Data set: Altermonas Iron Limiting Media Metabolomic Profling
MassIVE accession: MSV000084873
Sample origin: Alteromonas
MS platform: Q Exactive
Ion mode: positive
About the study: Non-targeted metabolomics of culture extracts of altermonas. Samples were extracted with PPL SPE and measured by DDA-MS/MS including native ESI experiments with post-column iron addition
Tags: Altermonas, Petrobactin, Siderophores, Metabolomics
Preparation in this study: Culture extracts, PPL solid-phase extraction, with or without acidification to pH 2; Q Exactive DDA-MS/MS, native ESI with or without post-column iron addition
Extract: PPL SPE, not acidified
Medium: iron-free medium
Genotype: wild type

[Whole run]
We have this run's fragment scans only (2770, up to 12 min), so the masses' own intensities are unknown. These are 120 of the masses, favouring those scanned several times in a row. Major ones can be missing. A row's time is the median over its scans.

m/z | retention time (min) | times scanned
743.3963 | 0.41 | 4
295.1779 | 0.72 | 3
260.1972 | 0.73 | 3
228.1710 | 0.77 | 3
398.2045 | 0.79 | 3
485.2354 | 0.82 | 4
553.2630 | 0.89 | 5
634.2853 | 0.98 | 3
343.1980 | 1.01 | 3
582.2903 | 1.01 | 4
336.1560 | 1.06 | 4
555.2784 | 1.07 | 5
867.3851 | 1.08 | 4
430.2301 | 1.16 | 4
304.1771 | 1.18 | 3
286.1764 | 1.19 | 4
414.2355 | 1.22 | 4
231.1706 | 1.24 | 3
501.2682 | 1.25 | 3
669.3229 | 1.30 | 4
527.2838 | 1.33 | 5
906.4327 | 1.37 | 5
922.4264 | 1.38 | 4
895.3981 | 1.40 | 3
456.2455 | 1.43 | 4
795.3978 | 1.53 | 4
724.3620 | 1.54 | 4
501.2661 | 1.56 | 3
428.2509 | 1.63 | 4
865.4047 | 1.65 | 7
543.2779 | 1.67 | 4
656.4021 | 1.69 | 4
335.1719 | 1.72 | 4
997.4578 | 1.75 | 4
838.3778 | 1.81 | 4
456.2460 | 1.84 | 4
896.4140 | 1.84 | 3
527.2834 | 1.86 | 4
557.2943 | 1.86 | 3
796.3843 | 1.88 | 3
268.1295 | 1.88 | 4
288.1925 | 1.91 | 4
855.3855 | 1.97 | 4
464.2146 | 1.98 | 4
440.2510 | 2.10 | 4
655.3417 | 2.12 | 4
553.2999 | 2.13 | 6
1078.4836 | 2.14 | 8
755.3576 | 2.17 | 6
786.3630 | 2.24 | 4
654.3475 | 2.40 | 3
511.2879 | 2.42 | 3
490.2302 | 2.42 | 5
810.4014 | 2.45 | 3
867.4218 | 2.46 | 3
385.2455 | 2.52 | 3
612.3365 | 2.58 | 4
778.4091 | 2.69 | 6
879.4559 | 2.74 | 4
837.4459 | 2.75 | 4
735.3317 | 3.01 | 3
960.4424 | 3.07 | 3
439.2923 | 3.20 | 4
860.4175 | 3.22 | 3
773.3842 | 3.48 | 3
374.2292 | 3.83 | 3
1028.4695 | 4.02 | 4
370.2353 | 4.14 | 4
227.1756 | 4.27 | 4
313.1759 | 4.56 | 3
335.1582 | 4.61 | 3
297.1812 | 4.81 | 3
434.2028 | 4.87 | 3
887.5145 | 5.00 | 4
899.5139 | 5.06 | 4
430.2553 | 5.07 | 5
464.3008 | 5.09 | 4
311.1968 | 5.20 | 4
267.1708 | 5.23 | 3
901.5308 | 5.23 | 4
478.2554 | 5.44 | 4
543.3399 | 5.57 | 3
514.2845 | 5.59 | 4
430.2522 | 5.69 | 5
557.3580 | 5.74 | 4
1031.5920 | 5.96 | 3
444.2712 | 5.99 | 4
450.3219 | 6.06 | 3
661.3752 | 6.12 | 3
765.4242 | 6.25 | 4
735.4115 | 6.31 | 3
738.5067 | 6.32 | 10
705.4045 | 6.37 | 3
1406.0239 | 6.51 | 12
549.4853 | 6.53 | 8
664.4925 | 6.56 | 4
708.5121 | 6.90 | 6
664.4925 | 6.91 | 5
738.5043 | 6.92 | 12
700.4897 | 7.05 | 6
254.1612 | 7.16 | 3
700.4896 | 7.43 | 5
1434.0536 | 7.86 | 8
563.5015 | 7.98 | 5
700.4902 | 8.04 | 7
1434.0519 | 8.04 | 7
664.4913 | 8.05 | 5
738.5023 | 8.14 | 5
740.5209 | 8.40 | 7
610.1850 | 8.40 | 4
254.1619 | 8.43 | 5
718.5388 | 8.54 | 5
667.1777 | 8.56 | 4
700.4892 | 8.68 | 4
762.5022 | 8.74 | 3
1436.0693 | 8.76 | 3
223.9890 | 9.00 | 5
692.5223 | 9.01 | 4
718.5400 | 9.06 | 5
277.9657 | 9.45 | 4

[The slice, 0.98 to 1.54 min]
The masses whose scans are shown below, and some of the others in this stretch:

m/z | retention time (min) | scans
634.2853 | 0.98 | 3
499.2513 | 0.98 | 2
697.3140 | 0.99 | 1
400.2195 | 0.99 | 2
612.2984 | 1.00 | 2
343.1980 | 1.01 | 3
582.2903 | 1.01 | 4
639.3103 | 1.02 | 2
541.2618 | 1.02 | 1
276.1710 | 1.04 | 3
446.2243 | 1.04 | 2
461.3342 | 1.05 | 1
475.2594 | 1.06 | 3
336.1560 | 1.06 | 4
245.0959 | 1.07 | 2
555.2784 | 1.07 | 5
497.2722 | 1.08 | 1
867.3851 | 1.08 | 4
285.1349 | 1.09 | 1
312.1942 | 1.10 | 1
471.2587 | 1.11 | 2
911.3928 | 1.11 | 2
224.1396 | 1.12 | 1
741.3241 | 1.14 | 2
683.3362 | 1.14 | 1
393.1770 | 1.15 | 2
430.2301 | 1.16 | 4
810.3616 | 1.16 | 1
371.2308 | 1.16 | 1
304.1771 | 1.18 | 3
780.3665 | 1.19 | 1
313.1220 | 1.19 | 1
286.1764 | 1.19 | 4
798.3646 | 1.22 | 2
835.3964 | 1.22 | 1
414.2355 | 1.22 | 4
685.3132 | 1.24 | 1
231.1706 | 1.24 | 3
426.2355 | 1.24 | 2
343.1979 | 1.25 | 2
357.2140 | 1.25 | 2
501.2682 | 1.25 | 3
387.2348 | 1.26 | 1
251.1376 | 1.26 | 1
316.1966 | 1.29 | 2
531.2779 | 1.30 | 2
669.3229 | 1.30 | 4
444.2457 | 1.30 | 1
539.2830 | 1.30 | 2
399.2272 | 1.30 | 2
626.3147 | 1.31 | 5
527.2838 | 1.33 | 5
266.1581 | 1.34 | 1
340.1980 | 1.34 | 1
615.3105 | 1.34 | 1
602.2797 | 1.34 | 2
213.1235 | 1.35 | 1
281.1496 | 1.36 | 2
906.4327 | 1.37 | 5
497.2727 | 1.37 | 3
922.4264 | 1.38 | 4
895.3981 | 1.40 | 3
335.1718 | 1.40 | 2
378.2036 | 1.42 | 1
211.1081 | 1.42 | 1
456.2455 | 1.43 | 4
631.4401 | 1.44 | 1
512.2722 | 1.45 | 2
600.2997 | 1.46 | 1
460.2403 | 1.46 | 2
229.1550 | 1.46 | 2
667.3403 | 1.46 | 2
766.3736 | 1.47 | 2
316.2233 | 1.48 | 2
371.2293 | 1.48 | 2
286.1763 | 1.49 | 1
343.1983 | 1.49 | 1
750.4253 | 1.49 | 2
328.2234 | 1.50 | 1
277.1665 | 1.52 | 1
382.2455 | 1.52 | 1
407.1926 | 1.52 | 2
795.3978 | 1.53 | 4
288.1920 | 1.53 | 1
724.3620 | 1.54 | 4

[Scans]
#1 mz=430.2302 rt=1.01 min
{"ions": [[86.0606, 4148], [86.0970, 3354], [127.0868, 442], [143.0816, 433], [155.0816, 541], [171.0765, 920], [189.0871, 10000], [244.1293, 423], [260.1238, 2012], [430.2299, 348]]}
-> Likely formula C18H31N5O7 ([M+H]+, ion C18H32N5O7+).
Fragment ions: 86.0606 C4H8NO+; 86.0970 C5H12N+; 127.0868 C6H11N2O+; 143.0816 C6H11N2O2+; 155.0816 C7H11N2O2+; 171.0765 C7H11N2O3+; 189.0871 C7H13N2O4+; 244.1293 C10H18N3O4+ (loss of C8H14N2O3); 260.1238 C10H18N3O5+ (loss of C8H14N2O2); 430.2299 C18H32N5O7+ (precursor)

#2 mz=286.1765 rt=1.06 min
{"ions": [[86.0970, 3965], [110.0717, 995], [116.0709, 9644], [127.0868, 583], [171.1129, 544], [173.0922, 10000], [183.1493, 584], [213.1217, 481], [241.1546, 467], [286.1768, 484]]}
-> Composition C13H24N3O4+; not identified further. Possibly formed in the source.
Fragment ions: 86.0970 C5H12N+; 110.0717 C5H8N3+ (loss of C8H16O4); 116.0709 C5H10NO2+ (loss of C8H14N2O2); 127.0868 C6H11N2O+ (loss of C7H13NO3); 171.1129 C8H15N2O2+ (loss of C5H9NO2); 173.0922 C7H13N2O3+ (loss of C6H11NO); 183.1493 C10H19N2O+ (loss of C3H5NO3); 241.1546 C12H21N2O3+ (loss of CH3NO); 286.1768 C13H24N3O4+ (precursor)

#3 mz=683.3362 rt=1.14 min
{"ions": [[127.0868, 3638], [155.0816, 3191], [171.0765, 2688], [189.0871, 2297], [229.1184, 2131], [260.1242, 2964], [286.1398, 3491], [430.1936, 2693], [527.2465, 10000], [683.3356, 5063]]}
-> Likely formula C29H46N8O11 ([M+H]+, ion C29H47N8O11+).
Fragment ions: 127.0868 C6H11N2O+; 155.0816 C7H11N2O2+; 171.0765 C7H11N2O3+; 189.0871 C7H13N2O4+; 229.1184 C10H17N2O4+; 260.1242 C10H18N3O5+; 286.1398 C12H20N3O5+; 430.1936 C17H28N5O8+; 527.2465 C22H35N6O9+ (loss of C7H12N2O2); 683.3356 C29H47N8O11+ (precursor)

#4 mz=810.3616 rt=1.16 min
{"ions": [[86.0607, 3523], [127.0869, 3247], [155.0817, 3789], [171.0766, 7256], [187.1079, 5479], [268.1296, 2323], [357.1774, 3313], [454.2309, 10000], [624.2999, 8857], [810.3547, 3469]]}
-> Likely formula C34H51N9O14 ([M+H]+, ion C34H52N9O14+).
Structure candidates for C34H51N9O14 [M+H]+, most likely first: CC(NC(=O)C1CCCN1C(=O)CNC(=O)C1CC(O)CN1C(=O)C1CCCN1C(=O)CNC(=O)C1CC(O)CN1C(=O)C(CCC(=O)O)NC(=O)CN)C(=O)O (in silico) (0.14); none of these (0.86)
Fragment ions: 86.0607 C4H8NO+; 127.0869 C6H11N2O+; 155.0817 C7H11N2O2+; 171.0766 C7H11N2O3+; 187.1079 C8H15N2O3+; 268.1296 C12H18N3O4+; 810.3547 C34H52N9O14+ (precursor)

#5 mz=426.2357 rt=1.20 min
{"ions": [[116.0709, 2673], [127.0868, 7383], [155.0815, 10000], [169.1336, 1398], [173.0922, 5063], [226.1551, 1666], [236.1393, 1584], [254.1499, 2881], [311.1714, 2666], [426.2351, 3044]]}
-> Likely CC(C)C(NC(=O)C1CCCN1C(=O)CN)C(=O)NCC(=O)N1CCCC1C(=O)O or a close isomer (C19H31N5O6, [M+H]+).
Fragment ions: 116.0709 C5H10NO2+; 127.0868 C6H11N2O+; 155.0815 C7H11N2O2+; 169.1336 C9H17N2O+; 173.0922 C7H13N2O3+; 226.1551 C11H20N3O2+; 236.1393 C12H18N3O2+ (loss of C7H14N2O4); 254.1499 C12H20N3O3+ (loss of C7H12N2O3); 311.1714 C14H23N4O4+ (loss of C5H9NO2); 426.2351 C19H32N5O6+ (precursor)

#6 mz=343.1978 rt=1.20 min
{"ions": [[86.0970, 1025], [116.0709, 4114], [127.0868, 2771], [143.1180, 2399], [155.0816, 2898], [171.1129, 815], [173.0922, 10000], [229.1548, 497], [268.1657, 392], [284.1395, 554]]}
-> Likely formula C15H26N4O5 ([M+H]+, ion C15H27N4O5+).
Fragment ions: 86.0970 C5H12N+; 116.0709 C5H10NO2+; 127.0868 C6H11N2O+; 143.1180 C7H15N2O+; 155.0816 C7H11N2O2+ (loss of C8H16N2O3); 171.1129 C8H15N2O2+ (loss of C7H12N2O3); 173.0922 C7H13N2O3+ (loss of C8H14N2O2); 229.1548 C11H21N2O3+ (loss of C4H6N2O2)

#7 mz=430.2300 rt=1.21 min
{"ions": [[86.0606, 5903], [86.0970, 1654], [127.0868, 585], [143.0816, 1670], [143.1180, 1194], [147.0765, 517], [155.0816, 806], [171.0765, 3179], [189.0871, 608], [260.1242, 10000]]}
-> Likely formula C18H31N5O7 ([M+H]+, ion C18H32N5O7+). Likely class: Carboxylic acids and derivatives.
Structure candidates for C18H31N5O7 [M+H]+, most likely first: CC(C)CC(NC(=O)CN)C(=O)N1CC(O)CC1C(=O)NCC(=O)NC(C)C(=O)O (in silico) (0.08); CCC(C)C(NC(=O)CN)C(=O)N1CC(O)CC1C(=O)NCC(=O)NC(C)C(=O)O (in silico) (0.03); none of these (0.89)
Fragment ions: 86.0606 C4H8NO+; 86.0970 C5H12N+; 127.0868 C6H11N2O+; 143.0816 C6H11N2O2+; 143.1180 C7H15N2O+; 147.0765 C5H11N2O3+; 155.0816 C7H11N2O2+; 171.0765 C7H11N2O3+; 189.0871 C7H13N2O4+; 260.1242 C10H18N3O5+ (loss of C8H14N2O2)

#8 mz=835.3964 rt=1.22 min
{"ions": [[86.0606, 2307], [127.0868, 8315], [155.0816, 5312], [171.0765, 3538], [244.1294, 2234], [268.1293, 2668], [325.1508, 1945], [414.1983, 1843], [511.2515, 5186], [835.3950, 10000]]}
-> Likely formula C36H54N10O13 ([M+H]+, ion C36H55N10O13+).
Structure candidates for C36H54N10O13 [M+H]+, most likely first: CC(NC(=O)C1CCCN1C(=O)CNC(=O)C1CC(O)CN1C(=O)C1CCCN1C(=O)CNC(=O)C1CC(O)CN1C(=O)C1CCCN1C(=O)CN)C(=O)NCC(=O)O (in silico) (0.18); none of these (0.82)
Fragment ions: 86.0606 C4H8NO+; 127.0868 C6H11N2O+; 155.0816 C7H11N2O2+; 171.0765 C7H11N2O3+; 244.1294 C10H18N3O4+; 268.1293 C12H18N3O4+; 835.3950 C36H55N10O13+ (precursor)

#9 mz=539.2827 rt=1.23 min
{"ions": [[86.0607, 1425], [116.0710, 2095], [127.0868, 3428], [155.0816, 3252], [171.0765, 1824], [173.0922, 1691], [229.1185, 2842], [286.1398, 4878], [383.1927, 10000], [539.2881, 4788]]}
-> Likely formula C24H38N6O8 ([M+H]+, ion C24H39N6O8+). Likely class: Polypeptides.
Structure candidates for C24H38N6O8 [M+H]+, most likely first: CC(C)C(N)C(=O)NCC(=O)N1CCCC1C(=O)N1CC(O)CC1C(=O)NCC(=O)N1CCCC1C(=O)O (in silico) (0.19); none of these (0.81)
Fragment ions: 86.0607 C4H8NO+; 116.0710 C5H10NO2+; 127.0868 C6H11N2O+; 155.0816 C7H11N2O2+; 171.0765 C7H11N2O3+; 173.0922 C7H13N2O3+; 229.1185 C10H17N2O4+; 286.1398 C12H20N3O5+; 383.1927 C17H27N4O6+ (loss of C7H12N2O2); 539.2881 C24H39N6O8+ (precursor)

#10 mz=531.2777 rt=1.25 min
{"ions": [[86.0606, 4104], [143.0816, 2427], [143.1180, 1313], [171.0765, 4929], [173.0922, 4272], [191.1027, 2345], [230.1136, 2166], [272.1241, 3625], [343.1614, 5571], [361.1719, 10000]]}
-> Likely formula C22H38N6O9 ([M+H]+, ion C22H39N6O9+).
Fragment ions: 86.0606 C4H8NO+; 143.0816 C6H11N2O2+; 143.1180 C7H15N2O+; 171.0765 C7H11N2O3+; 173.0922 C7H13N2O3+; 191.1027 C7H15N2O4+; 230.1136 C9H16N3O4+; 272.1241 C11H18N3O5+; 343.1614 C14H23N4O6+ (loss of C8H16N2O3); 361.1719 C14H25N4O7+ (loss of C8H14N2O2)

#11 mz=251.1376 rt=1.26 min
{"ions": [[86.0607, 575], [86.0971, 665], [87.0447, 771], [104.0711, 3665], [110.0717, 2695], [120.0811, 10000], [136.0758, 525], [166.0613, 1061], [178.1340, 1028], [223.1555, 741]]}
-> Tentative composition C11H20N2NaO3+. Another ion of the same compound would help confirm this.
Fragment ions: 86.0607 C4H8NO+ (loss of C7H12NNaO2); 86.0971 C5H12N+ (loss of C6H8NNaO3); 87.0447 C4H7O2+ (loss of C7H13N2NaO); 104.0711 C4H10NO2+ (loss of C7H10NNaO); 120.0811 C8H10N+; 136.0758 C8H10NO+

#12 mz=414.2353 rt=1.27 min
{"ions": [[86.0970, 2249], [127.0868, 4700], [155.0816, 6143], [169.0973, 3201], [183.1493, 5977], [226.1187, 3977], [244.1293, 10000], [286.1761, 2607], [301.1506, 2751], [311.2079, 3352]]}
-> Likely formula C18H31N5O6 ([M+H]+, ion C18H32N5O6+).
Fragment ions: 86.0970 C5H12N+; 127.0868 C6H11N2O+; 155.0816 C7H11N2O2+; 169.0973 C8H13N2O2+; 183.1493 C10H19N2O+; 226.1187 C10H16N3O3+ (loss of C8H16N2O3); 244.1293 C10H18N3O4+ (loss of C8H14N2O2); 286.1761 C13H24N3O4+ (loss of C5H8N2O2); 301.1506 C12H21N4O5+ (loss of C6H11NO); 311.2079 C15H27N4O3+ (loss of C3H5NO3)

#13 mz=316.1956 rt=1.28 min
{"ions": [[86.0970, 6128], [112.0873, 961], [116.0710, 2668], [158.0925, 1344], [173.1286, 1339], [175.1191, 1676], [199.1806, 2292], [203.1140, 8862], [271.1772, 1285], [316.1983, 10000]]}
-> Likely formula C13H25N5O4 ([M+H]+, ion C13H26N5O4+).
Fragment ions: 86.0970 C5H12N+; 112.0873 C5H10N3+; 116.0710 C5H10NO2+; 158.0925 C6H12N3O2+ (loss of C7H14N2O2); 173.1286 C8H17N2O2+ (loss of C5H9N3O2); 175.1191 C6H15N4O2+ (loss of C7H11NO2); 199.1806 C11H23N2O+ (loss of C2H3N3O3); 203.1140 C7H15N4O3+ (loss of C6H11NO); 271.1772 C12H23N4O3+ (loss of CH3NO); 316.1983 C13H26N5O4+ (precursor)

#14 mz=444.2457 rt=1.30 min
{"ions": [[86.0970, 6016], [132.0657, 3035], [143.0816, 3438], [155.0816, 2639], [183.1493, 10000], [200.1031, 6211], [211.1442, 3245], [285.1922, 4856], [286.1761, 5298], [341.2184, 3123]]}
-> Composition C19H34N5O7+; not identified further. Another ion of the same compound would help confirm this.
Fragment ions: 86.0970 C5H12N+; 132.0657 C5H10NO3+; 143.0816 C6H11N2O2+; 155.0816 C7H11N2O2+; 183.1493 C10H19N2O+; 200.1031 C8H14N3O3+; 211.1442 C11H19N2O2+; 285.1922 C13H25N4O3+ (loss of C6H9NO4); 286.1761 C13H24N3O4+ (loss of C6H10N2O3); 341.2184 C16H29N4O4+ (loss of C3H5NO3)

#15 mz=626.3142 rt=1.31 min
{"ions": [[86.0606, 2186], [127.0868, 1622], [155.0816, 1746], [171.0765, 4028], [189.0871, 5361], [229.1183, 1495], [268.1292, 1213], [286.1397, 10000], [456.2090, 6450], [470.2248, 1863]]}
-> Likely formula C27H43N7O10 ([M+H]+, ion C27H44N7O10+).
Fragment ions: 86.0606 C4H8NO+; 127.0868 C6H11N2O+; 155.0816 C7H11N2O2+; 171.0765 C7H11N2O3+; 189.0871 C7H13N2O4+; 229.1183 C10H17N2O4+; 268.1292 C12H18N3O4+; 286.1397 C12H20N3O5+; 456.2090 C19H30N5O8+ (loss of C8H14N2O2); 470.2248 C20H32N5O8+ (loss of C7H12N2O2)

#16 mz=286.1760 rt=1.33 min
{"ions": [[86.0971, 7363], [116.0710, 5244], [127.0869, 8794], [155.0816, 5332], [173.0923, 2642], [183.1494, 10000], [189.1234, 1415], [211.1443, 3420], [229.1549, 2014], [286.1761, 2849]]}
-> Composition C13H24N3O4+; not identified further.
Fragment ions: 86.0971 C5H12N+; 116.0710 C5H10NO2+ (loss of C8H14N2O2); 127.0869 C6H11N2O+ (loss of C7H13NO3); 155.0816 C7H11N2O2+ (loss of C6H13NO2); 173.0923 C7H13N2O3+ (loss of C6H11NO); 183.1494 C10H19N2O+ (loss of C3H5NO3); 189.1234 C8H17N2O3+ (loss of C5H7NO); 211.1443 C11H19N2O2+ (loss of C2H5NO2); 229.1549 C11H21N2O3+ (loss of C2H3NO); 286.1761 C13H24N3O4+ (precursor)

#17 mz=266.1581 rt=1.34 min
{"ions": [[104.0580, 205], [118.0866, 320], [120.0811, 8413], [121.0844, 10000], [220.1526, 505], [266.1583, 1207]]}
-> Tentative composition C14H21N2O3+. The selected precursor is its M+1 isotope peak.

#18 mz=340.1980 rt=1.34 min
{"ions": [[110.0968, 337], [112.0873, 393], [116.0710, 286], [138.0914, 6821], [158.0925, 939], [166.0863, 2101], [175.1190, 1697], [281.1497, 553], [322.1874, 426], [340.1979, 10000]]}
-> Composition C15H26N5O4+; not identified further.
Fragment ions: 110.0968 C7H12N+; 112.0873 C5H10N3+; 116.0710 C5H10NO2+; 138.0914 C8H12NO+; 158.0925 C6H12N3O2+ (loss of C9H14N2O2); 166.0863 C9H12NO2+ (loss of C6H14N4O2); 175.1190 C6H15N4O2+ (loss of C9H11NO2); 281.1497 C14H21N2O4+ (loss of CH5N3); 322.1874 C15H24N5O3+ (loss of H2O); 340.1979 C15H26N5O4+ (precursor)

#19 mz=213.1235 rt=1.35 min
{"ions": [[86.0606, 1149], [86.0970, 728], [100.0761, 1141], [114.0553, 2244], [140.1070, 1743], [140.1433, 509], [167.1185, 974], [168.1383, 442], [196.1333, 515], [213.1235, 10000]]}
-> Composition C10H17N2O3+; not identified further.
Structure candidates for C10H16N2O3 [M+H]+, most likely first: CC(C)C1NC(=O)C2CC(O)CN2C1=O (0.18); CC(C)C1NC(=O)C2C(O)CCN2C1=O (0.09); staphyloamide B, CC(C)C1NC(=O)C2(O)CCCN2C1=O (0.05); CC(C)C1N=C(O)C2CCC(O)N2C1=O (in silico) (0.04); none of these (0.64)
Fragment ions: 86.0606 C4H8NO+ (loss of C6H9NO2); 86.0970 C5H12N+ (loss of C5H5NO3); 100.0761 C5H10NO+ (loss of C5H7NO2); 114.0553 C5H8NO2+ (loss of C5H9NO); 140.1070 C8H14NO+ (loss of C2H3NO2); 167.1185 C9H15N2O+ (loss of CH2O2); 213.1235 C10H17N2O3+ (precursor)

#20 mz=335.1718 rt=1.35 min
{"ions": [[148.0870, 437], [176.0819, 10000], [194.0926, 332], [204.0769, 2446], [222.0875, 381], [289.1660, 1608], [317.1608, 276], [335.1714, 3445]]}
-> Composition C16H23N4O4+; not identified further.
Fragment ions: 148.0870 C8H10N3+ (loss of C8H13NO4); 176.0819 C9H10N3O+ (loss of C7H13NO3); 204.0769 C10H10N3O2+ (loss of C6H13NO2); 289.1660 C15H21N4O2+ (loss of CH2O2); 335.1714 C16H23N4O4+ (precursor)

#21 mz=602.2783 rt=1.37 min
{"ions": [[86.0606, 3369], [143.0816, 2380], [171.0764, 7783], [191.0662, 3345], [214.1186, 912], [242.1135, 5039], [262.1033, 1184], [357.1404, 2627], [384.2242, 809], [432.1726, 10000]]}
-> Likely formula C24H39N7O11 ([M+H]+, ion C24H40N7O11+).
Fragment ions: 86.0606 C4H8NO+; 143.0816 C6H11N2O2+; 171.0764 C7H11N2O3+; 191.0662 C6H11N2O5+; 214.1186 C9H16N3O3+; 242.1135 C10H16N3O4+; 262.1033 C9H16N3O6+; 432.1726 C16H26N5O9+ (loss of C8H14N2O2)

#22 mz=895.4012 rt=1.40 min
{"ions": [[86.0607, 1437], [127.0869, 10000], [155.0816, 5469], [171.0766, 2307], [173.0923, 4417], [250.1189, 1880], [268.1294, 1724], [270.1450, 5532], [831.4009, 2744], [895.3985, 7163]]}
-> [M+H]+ of C38H58N10O13S; a weak lead is CSCCC(NC(=O)C1CCCN1C(=O)CNC(=O)C1CC(O)CN1C(=O)C1CCCN1C(=O)CNC(=O)C1CC(O)CN1C(=O)C1CCCN1C(=O)CN)C(=O)NCC(=O)O or something close to it.
Fragment ions: 86.0607 C4H8NO+; 127.0869 C6H11N2O+; 155.0816 C7H11N2O2+; 171.0766 C7H11N2O3+; 173.0923 C7H13N2O3+; 831.4009 C37H55N10O12+ (loss of CH4OS); 895.3985 C38H59N10O13S+ (precursor)

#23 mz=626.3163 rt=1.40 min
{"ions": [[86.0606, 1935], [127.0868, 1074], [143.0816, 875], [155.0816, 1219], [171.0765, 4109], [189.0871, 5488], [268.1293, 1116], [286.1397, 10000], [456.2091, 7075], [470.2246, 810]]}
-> Likely formula C27H43N7O10 ([M+H]+, ion C27H44N7O10+).
Fragment ions: 86.0606 C4H8NO+; 127.0868 C6H11N2O+; 143.0816 C6H11N2O2+; 155.0816 C7H11N2O2+; 171.0765 C7H11N2O3+; 189.0871 C7H13N2O4+; 268.1293 C12H18N3O4+; 286.1397 C12H20N3O5+; 456.2091 C19H30N5O8+ (loss of C8H14N2O2); 470.2246 C20H32N5O8+ (loss of C7H12N2O2)

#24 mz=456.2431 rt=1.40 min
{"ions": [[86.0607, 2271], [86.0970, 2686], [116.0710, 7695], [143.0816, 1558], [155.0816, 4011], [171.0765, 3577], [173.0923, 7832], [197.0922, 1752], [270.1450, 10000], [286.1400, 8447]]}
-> Likely formula C20H33N5O7 ([M+H]+, ion C20H34N5O7+). Likely class: Carboxylic acids and derivatives.
Fragment ions: 86.0607 C4H8NO+; 86.0970 C5H12N+; 116.0710 C5H10NO2+; 143.0816 C6H11N2O2+; 155.0816 C7H11N2O2+; 171.0765 C7H11N2O3+; 173.0923 C7H13N2O3+; 197.0922 C9H13N2O3+; 270.1450 C12H20N3O4+ (loss of C8H14N2O3); 286.1400 C12H20N3O5+ (loss of C8H14N2O2)

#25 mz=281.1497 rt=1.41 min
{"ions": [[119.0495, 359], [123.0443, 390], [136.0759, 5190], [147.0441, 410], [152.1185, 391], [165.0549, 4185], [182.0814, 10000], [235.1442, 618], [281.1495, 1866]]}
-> Likely formula C14H20N2O4 ([M+H]+, ion C14H21N2O4+).
Structure candidates for C14H20N2O4 [M+H]+, most likely first: Val-Tyr, CC(C)C(N)C(=O)NC(Cc1ccc(O)cc1)C(=O)O (0.13); 2-(5-aminopentanoylamino)-3-(4-hydroxyphenyl)propanoic acid, NCCCCC(=O)NC(Cc1ccc(O)cc1)C(=O)O (0.09); Tyrosyl-Valine, CC(C)C(NC(=O)C(N)Cc1ccc(O)cc1)C(=O)O (0.06); none of these (0.72)
Fragment ions: 136.0759 C8H10NO+ (loss of C6H11NO3); 147.0441 C9H7O2+ (loss of C5H14N2O2); 165.0549 C9H9O3+ (loss of C5H12N2O); 182.0814 C9H12NO3+ (loss of C5H9NO); 235.1442 C13H19N2O2+ (loss of CH2O2); 281.1495 C14H21N2O4+ (precursor)

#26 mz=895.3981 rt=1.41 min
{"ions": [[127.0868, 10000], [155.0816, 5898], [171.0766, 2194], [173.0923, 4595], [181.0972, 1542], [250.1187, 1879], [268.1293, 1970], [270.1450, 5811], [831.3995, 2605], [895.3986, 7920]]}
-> [M+H]+ of C38H58N10O13S; a weak lead is CSCCC(NC(=O)C1CCCN1C(=O)CNC(=O)C1CC(O)CN1C(=O)C1CCCN1C(=O)CNC(=O)C1CC(O)CN1C(=O)C1CCCN1C(=O)CN)C(=O)NCC(=O)O or something close to it.
Fragment ions: 127.0868 C6H11N2O+; 155.0816 C7H11N2O2+; 171.0766 C7H11N2O3+; 173.0923 C7H13N2O3+; 268.1293 C12H18N3O4+; 831.3995 C37H55N10O12+ (loss of CH4OS); 895.3986 C38H59N10O13S+ (precursor)

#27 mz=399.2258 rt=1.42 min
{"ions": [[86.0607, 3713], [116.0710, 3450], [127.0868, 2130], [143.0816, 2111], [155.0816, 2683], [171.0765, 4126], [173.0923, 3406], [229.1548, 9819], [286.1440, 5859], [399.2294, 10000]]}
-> Fragments with one fitting formula: 173.0923 C7H13N2O3+, 171.0765 C7H11N2O3+, 155.0816 C7H11N2O2+, 143.0816 C6H11N2O2+, 127.0868 C6H11N2O+, 116.0710 C5H10NO2+, 86.0607 C4H8NO+. Formula candidates: C21H32N2NaO4+, score 0.10. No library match.

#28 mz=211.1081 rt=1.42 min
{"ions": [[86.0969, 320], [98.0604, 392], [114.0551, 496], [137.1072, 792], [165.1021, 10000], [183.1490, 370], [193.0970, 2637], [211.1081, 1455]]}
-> Composition C10H15N2O3+; not identified further. Possibly formed in the source.
Fragment ions: 114.0551 C5H8NO2+ (loss of C5H7NO); 137.1072 C8H13N2+ (loss of C2H2O3); 165.1021 C9H13N2O+ (loss of CH2O2); 193.0970 C10H13N2O2+ (loss of H2O); 211.1081 C10H15N2O3+ (precursor)

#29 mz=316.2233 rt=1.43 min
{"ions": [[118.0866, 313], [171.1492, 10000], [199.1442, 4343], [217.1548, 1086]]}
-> [M+H]+ of C15H29N3O4; a weak lead is CC(C)C(N)C(=O)NC(C(=O)NC(C(=O)O)C(C)C)C(C)C or something close to it.
Structure candidates for C15H29N3O4 [M+H]+, most likely first: CC(C)C(N)C(=O)NC(C(=O)NC(C(=O)O)C(C)C)C(C)C (0.44); none of these (0.56)
Fragment ions: 171.1492 C9H19N2O+ (loss of C6H11NO3); 199.1442 C10H19N2O2+ (loss of C5H11NO2); 217.1548 C10H21N2O3+ (loss of C5H9NO)

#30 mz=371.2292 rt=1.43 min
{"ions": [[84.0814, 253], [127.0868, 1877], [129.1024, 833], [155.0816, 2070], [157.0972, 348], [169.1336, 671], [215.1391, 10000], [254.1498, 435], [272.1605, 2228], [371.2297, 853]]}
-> Likely formula C17H30N4O5 ([M+H]+, ion C17H31N4O5+). Likely class: Polypeptides.
Structure candidates for C17H30N4O5 [M+H]+, most likely first: CC(C)C(N)C(=O)NCC(=O)N1CCCC1C(=O)NC(C(=O)O)C(C)C (in silico) (0.22); none of these (0.78)
Fragment ions: 127.0868 C6H11N2O+; 129.1024 C6H13N2O+; 155.0816 C7H11N2O2+; 169.1336 C9H17N2O+; 215.1391 C10H19N2O3+ (loss of C7H12N2O2); 254.1498 C12H20N3O3+ (loss of C5H11NO2); 272.1605 C12H22N3O4+ (loss of C5H9NO); 371.2297 C17H31N4O5+ (precursor)

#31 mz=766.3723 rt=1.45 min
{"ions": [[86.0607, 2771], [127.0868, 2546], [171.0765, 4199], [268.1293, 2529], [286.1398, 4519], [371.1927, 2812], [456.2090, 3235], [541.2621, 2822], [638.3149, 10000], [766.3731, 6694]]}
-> Tentative composition C33H52N9O12+.
Fragment ions: 86.0607 C4H8NO+; 127.0868 C6H11N2O+; 171.0765 C7H11N2O3+; 268.1293 C12H18N3O4+; 286.1398 C12H20N3O5+; 541.2621 C23H37N6O9+; 638.3149 C28H44N7O10+ (loss of C5H8N2O2); 766.3731 C33H52N9O12+ (precursor)

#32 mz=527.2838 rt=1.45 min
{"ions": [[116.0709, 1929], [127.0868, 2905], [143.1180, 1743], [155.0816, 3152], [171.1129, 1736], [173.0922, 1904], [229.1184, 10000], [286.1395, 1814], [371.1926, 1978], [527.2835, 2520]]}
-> Tentative composition C23H39N6O8+.
Fragment ions: 116.0709 C5H10NO2+; 127.0868 C6H11N2O+; 143.1180 C7H15N2O+; 155.0816 C7H11N2O2+; 171.1129 C8H15N2O2+; 173.0922 C7H13N2O3+; 229.1184 C10H17N2O4+; 286.1395 C12H20N3O5+; 371.1926 C16H27N4O6+ (loss of C7H12N2O2); 527.2835 C23H39N6O8+ (precursor)

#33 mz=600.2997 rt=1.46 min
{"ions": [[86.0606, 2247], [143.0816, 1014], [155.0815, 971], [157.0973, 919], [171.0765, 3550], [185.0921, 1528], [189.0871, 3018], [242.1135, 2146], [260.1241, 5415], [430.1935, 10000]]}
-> Likely formula C25H41N7O10 ([M+H]+, ion C25H42N7O10+).
Fragment ions: 86.0606 C4H8NO+; 143.0816 C6H11N2O2+; 155.0815 C7H11N2O2+; 157.0973 C7H13N2O2+; 171.0765 C7H11N2O3+; 185.0921 C8H13N2O3+; 189.0871 C7H13N2O4+; 242.1135 C10H16N3O4+; 260.1241 C10H18N3O5+; 430.1935 C17H28N5O8+ (loss of C8H14N2O2)

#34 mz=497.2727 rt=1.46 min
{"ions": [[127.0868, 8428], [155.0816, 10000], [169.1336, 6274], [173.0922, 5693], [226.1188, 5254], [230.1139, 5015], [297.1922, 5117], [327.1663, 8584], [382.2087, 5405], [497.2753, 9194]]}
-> Tentative composition C22H37N6O7+. A better scan would help confirm this.
Fragment ions: 127.0868 C6H11N2O+; 155.0816 C7H11N2O2+; 169.1336 C9H17N2O+; 173.0922 C7H13N2O3+; 226.1188 C10H16N3O3+; 230.1139 C9H16N3O4+; 327.1663 C14H23N4O5+ (loss of C8H14N2O2); 382.2087 C17H28N5O5+ (loss of C5H9NO2); 497.2753 C22H37N6O7+ (precursor)

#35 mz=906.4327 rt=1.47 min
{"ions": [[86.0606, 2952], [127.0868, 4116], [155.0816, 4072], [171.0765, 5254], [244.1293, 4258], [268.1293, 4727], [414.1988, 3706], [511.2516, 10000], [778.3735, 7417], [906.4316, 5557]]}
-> Tentative composition C39H60N11O14+.
Fragment ions: 86.0606 C4H8NO+; 127.0868 C6H11N2O+; 155.0816 C7H11N2O2+; 171.0765 C7H11N2O3+; 244.1293 C10H18N3O4+; 268.1293 C12H18N3O4+; 778.3735 C34H52N9O12+ (loss of C5H8N2O2); 906.4316 C39H60N11O14+ (precursor)

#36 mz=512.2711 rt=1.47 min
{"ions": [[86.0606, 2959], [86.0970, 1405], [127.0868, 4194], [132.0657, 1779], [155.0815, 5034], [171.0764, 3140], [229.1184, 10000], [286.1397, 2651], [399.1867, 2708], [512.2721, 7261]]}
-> Likely formula C23H37N5O8 ([M+H]+, ion C23H38N5O8+).
Fragment ions: 86.0606 C4H8NO+; 86.0970 C5H12N+; 127.0868 C6H11N2O+; 132.0657 C5H10NO3+; 155.0815 C7H11N2O2+; 171.0764 C7H11N2O3+; 229.1184 C10H17N2O4+; 286.1397 C12H20N3O5+; 399.1867 C17H27N4O7+ (loss of C6H11NO); 512.2721 C23H38N5O8+ (precursor)

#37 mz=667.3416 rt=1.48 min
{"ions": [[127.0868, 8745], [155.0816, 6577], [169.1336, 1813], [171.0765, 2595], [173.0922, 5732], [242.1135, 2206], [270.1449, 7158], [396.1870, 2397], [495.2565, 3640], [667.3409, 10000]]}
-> Tentative composition C29H47N8O10+.
Fragment ions: 127.0868 C6H11N2O+; 155.0816 C7H11N2O2+; 169.1336 C9H17N2O+; 171.0765 C7H11N2O3+; 173.0922 C7H13N2O3+; 242.1135 C10H16N3O4+; 270.1449 C12H20N3O4+; 495.2565 C22H35N6O7+ (loss of C7H12N2O3); 667.3409 C29H47N8O10+ (precursor)

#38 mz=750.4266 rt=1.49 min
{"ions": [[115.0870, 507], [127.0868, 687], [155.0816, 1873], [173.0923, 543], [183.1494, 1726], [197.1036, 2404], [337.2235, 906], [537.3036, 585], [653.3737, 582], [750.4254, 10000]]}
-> Likely formula C33H55N11O9 ([M+H]+, ion C33H56N11O9+). Likely class: Polypeptides.
Fragment ions: 115.0870 C5H11N2O+; 127.0868 C6H11N2O+; 155.0816 C7H11N2O2+; 173.0923 C7H13N2O3+; 183.1494 C10H19N2O+; 197.1036 C8H13N4O2+; 537.3036 C25H41N6O7+; 653.3737 C28H49N10O8+ (loss of C5H7NO); 750.4254 C33H56N11O9+ (precursor)

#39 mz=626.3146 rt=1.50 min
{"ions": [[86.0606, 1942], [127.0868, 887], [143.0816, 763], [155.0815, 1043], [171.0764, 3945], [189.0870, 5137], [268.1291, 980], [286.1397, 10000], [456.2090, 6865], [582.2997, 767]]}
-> Likely formula C27H43N7O10 ([M+H]+, ion C27H44N7O10+).
Fragment ions: 86.0606 C4H8NO+; 127.0868 C6H11N2O+; 143.0816 C6H11N2O2+; 155.0815 C7H11N2O2+; 171.0764 C7H11N2O3+; 189.0870 C7H13N2O4+; 268.1291 C12H18N3O4+; 286.1397 C12H20N3O5+; 456.2090 C19H30N5O8+ (loss of C8H14N2O2)

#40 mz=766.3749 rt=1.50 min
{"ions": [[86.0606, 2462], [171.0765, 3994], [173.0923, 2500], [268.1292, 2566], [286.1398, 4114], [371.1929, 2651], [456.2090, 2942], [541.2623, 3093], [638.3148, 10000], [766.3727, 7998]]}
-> Tentative composition C33H52N9O12+.
Fragment ions: 86.0606 C4H8NO+; 171.0765 C7H11N2O3+; 173.0923 C7H13N2O3+; 268.1292 C12H18N3O4+; 286.1398 C12H20N3O5+; 541.2623 C23H37N6O9+; 638.3148 C28H44N7O10+ (loss of C5H8N2O2); 766.3727 C33H52N9O12+ (precursor)

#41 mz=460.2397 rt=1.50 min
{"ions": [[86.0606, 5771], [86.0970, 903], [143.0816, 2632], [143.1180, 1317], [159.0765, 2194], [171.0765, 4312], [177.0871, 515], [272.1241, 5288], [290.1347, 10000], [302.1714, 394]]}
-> Likely formula C19H33N5O8 ([M+H]+, ion C19H34N5O8+).
Fragment ions: 86.0606 C4H8NO+; 86.0970 C5H12N+; 143.0816 C6H11N2O2+; 143.1180 C7H15N2O+; 159.0765 C6H11N2O3+; 171.0765 C7H11N2O3+; 177.0871 C6H13N2O4+; 272.1241 C11H18N3O5+ (loss of C8H16N2O3); 290.1347 C11H20N3O6+ (loss of C8H14N2O2)

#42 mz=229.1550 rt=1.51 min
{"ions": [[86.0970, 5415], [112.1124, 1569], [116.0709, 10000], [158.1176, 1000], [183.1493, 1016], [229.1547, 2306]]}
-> Composition C11H21N2O3+; not identified further.
Fragment ions: 86.0970 C5H12N+ (loss of C6H9NO3); 112.1124 C7H14N+ (loss of C4H7NO3); 116.0709 C5H10NO2+ (loss of C6H11NO); 158.1176 C8H16NO2+ (loss of C3H5NO); 183.1493 C10H19N2O+ (loss of CH2O2); 229.1547 C11H21N2O3+ (precursor)

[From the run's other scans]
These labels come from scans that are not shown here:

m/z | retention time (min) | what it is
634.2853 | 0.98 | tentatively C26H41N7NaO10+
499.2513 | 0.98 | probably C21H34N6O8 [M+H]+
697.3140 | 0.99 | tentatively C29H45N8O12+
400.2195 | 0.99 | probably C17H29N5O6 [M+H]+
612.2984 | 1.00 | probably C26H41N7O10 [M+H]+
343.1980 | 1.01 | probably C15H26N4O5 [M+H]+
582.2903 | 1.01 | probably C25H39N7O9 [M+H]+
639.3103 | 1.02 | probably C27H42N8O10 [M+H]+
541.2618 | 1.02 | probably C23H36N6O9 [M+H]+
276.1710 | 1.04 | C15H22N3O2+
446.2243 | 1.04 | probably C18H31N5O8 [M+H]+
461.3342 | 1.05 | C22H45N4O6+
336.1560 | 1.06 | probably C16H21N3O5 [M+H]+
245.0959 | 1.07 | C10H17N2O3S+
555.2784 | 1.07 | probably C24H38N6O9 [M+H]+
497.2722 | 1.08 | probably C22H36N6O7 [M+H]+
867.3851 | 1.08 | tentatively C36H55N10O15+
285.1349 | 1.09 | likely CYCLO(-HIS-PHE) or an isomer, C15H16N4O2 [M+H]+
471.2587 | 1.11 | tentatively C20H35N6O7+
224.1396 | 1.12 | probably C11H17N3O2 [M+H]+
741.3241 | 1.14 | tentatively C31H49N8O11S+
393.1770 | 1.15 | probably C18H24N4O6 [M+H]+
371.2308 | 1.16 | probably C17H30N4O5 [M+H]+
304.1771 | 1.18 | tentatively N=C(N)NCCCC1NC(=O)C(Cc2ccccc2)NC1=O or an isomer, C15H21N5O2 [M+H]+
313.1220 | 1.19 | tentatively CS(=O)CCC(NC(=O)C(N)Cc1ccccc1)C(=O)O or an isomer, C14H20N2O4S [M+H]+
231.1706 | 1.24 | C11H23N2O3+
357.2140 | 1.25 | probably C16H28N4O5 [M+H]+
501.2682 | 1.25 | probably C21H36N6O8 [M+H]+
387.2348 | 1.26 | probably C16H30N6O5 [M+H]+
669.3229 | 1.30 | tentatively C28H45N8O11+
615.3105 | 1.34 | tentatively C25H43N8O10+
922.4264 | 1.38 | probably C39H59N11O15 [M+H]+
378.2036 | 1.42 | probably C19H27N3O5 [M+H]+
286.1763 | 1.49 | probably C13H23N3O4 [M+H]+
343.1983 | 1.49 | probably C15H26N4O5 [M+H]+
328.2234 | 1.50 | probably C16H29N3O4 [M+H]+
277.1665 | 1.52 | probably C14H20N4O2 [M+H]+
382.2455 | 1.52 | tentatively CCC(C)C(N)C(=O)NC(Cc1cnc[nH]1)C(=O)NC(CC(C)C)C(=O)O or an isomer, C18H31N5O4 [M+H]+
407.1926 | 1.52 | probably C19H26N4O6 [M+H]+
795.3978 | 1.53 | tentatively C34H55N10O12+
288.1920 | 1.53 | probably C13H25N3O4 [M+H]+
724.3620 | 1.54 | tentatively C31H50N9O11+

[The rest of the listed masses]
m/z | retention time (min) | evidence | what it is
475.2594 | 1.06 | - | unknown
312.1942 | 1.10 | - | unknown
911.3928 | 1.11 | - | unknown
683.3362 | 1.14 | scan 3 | probably C29H46N8O11 [M+H]+
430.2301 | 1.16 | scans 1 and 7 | probably C18H31N5O7 [M+H]+
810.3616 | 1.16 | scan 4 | probably C34H51N9O14 [M+H]+
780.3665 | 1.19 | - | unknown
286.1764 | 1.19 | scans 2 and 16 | C13H24N3O4+
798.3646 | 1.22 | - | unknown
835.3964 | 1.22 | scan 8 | probably C36H54N10O13 [M+H]+
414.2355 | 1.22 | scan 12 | probably C18H31N5O6 [M+H]+
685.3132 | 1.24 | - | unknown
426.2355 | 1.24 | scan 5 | likely CC(C)C(NC(=O)C1CCCN1C(=O)CN)C(=O)NCC(=O)N1CCCC1C(=O)O or an isomer, C19H31N5O6 [M+H]+
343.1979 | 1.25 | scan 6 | probably C15H26N4O5 [M+H]+
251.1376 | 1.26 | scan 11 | tentatively C11H20N2NaO3+
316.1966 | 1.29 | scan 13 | probably C13H25N5O4 [M+H]+
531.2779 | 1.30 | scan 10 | probably C22H38N6O9 [M+H]+
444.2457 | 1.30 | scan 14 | probably C19H34N5O7+
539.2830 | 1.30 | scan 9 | probably C24H38N6O8 [M+H]+
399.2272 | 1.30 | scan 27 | unknown
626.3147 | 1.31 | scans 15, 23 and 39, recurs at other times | probably C27H43N7O10 [M+H]+ (perhaps background, or a peak's tail)
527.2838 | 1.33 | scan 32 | tentatively C23H39N6O8+
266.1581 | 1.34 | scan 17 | perhaps an isotope peak of C14H21N2O3+
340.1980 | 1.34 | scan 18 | C15H26N5O4+
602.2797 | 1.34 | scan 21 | probably C24H39N7O11 [M+H]+
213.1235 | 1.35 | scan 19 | C10H17N2O3+
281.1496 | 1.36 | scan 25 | probably C14H20N2O4 [M+H]+
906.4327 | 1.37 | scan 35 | tentatively C39H60N11O14+
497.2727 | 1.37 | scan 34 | tentatively C22H37N6O7+
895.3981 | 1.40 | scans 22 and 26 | tentatively CSCCC(NC(=O)C1CCCN1C(=O)CNC(=O)C1CC(O)CN1C(=O)C1CCCN1C(=O)CNC(=O)C1CC(O)CN1C(=O)C1CCCN1C(=O)CN)C(=O)NCC(=O)O or an isomer, C38H58N10O13S [M+H]+
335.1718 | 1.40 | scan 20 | C16H23N4O4+
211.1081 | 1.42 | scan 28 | C10H15N2O3+
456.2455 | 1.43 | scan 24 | probably C20H33N5O7 [M+H]+
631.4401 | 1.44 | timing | probably [2M+H]+ of the molecule that gives 316.2233 (tentatively CC(C)C(N)C(=O)NC(C(=O)NC(C(=O)O)C(C)C)C(C)C or an isomer)
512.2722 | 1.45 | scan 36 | probably C23H37N5O8 [M+H]+
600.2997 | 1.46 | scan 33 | probably C25H41N7O10 [M+H]+
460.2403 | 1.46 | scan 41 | probably C19H33N5O8 [M+H]+
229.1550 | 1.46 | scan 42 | C11H21N2O3+
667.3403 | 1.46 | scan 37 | tentatively C29H47N8O10+
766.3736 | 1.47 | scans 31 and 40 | tentatively C33H52N9O12+
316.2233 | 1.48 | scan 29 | tentatively CC(C)C(N)C(=O)NC(C(=O)NC(C(=O)O)C(C)C)C(C)C or an isomer, C15H29N3O4 [M+H]+
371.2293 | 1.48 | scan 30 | probably C17H30N4O5 [M+H]+
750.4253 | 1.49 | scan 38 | probably C33H55N11O9 [M+H]+

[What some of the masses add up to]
- At 1.48 min, 2 masses probably come from one molecule, tentatively CC(C)C(N)C(=O)NC(C(=O)NC(C(=O)O)C(C)C)C(C)C or an isomer (C15H29N3O4): 316.2233 [M+H]+ and 631.4401 [2M+H]+.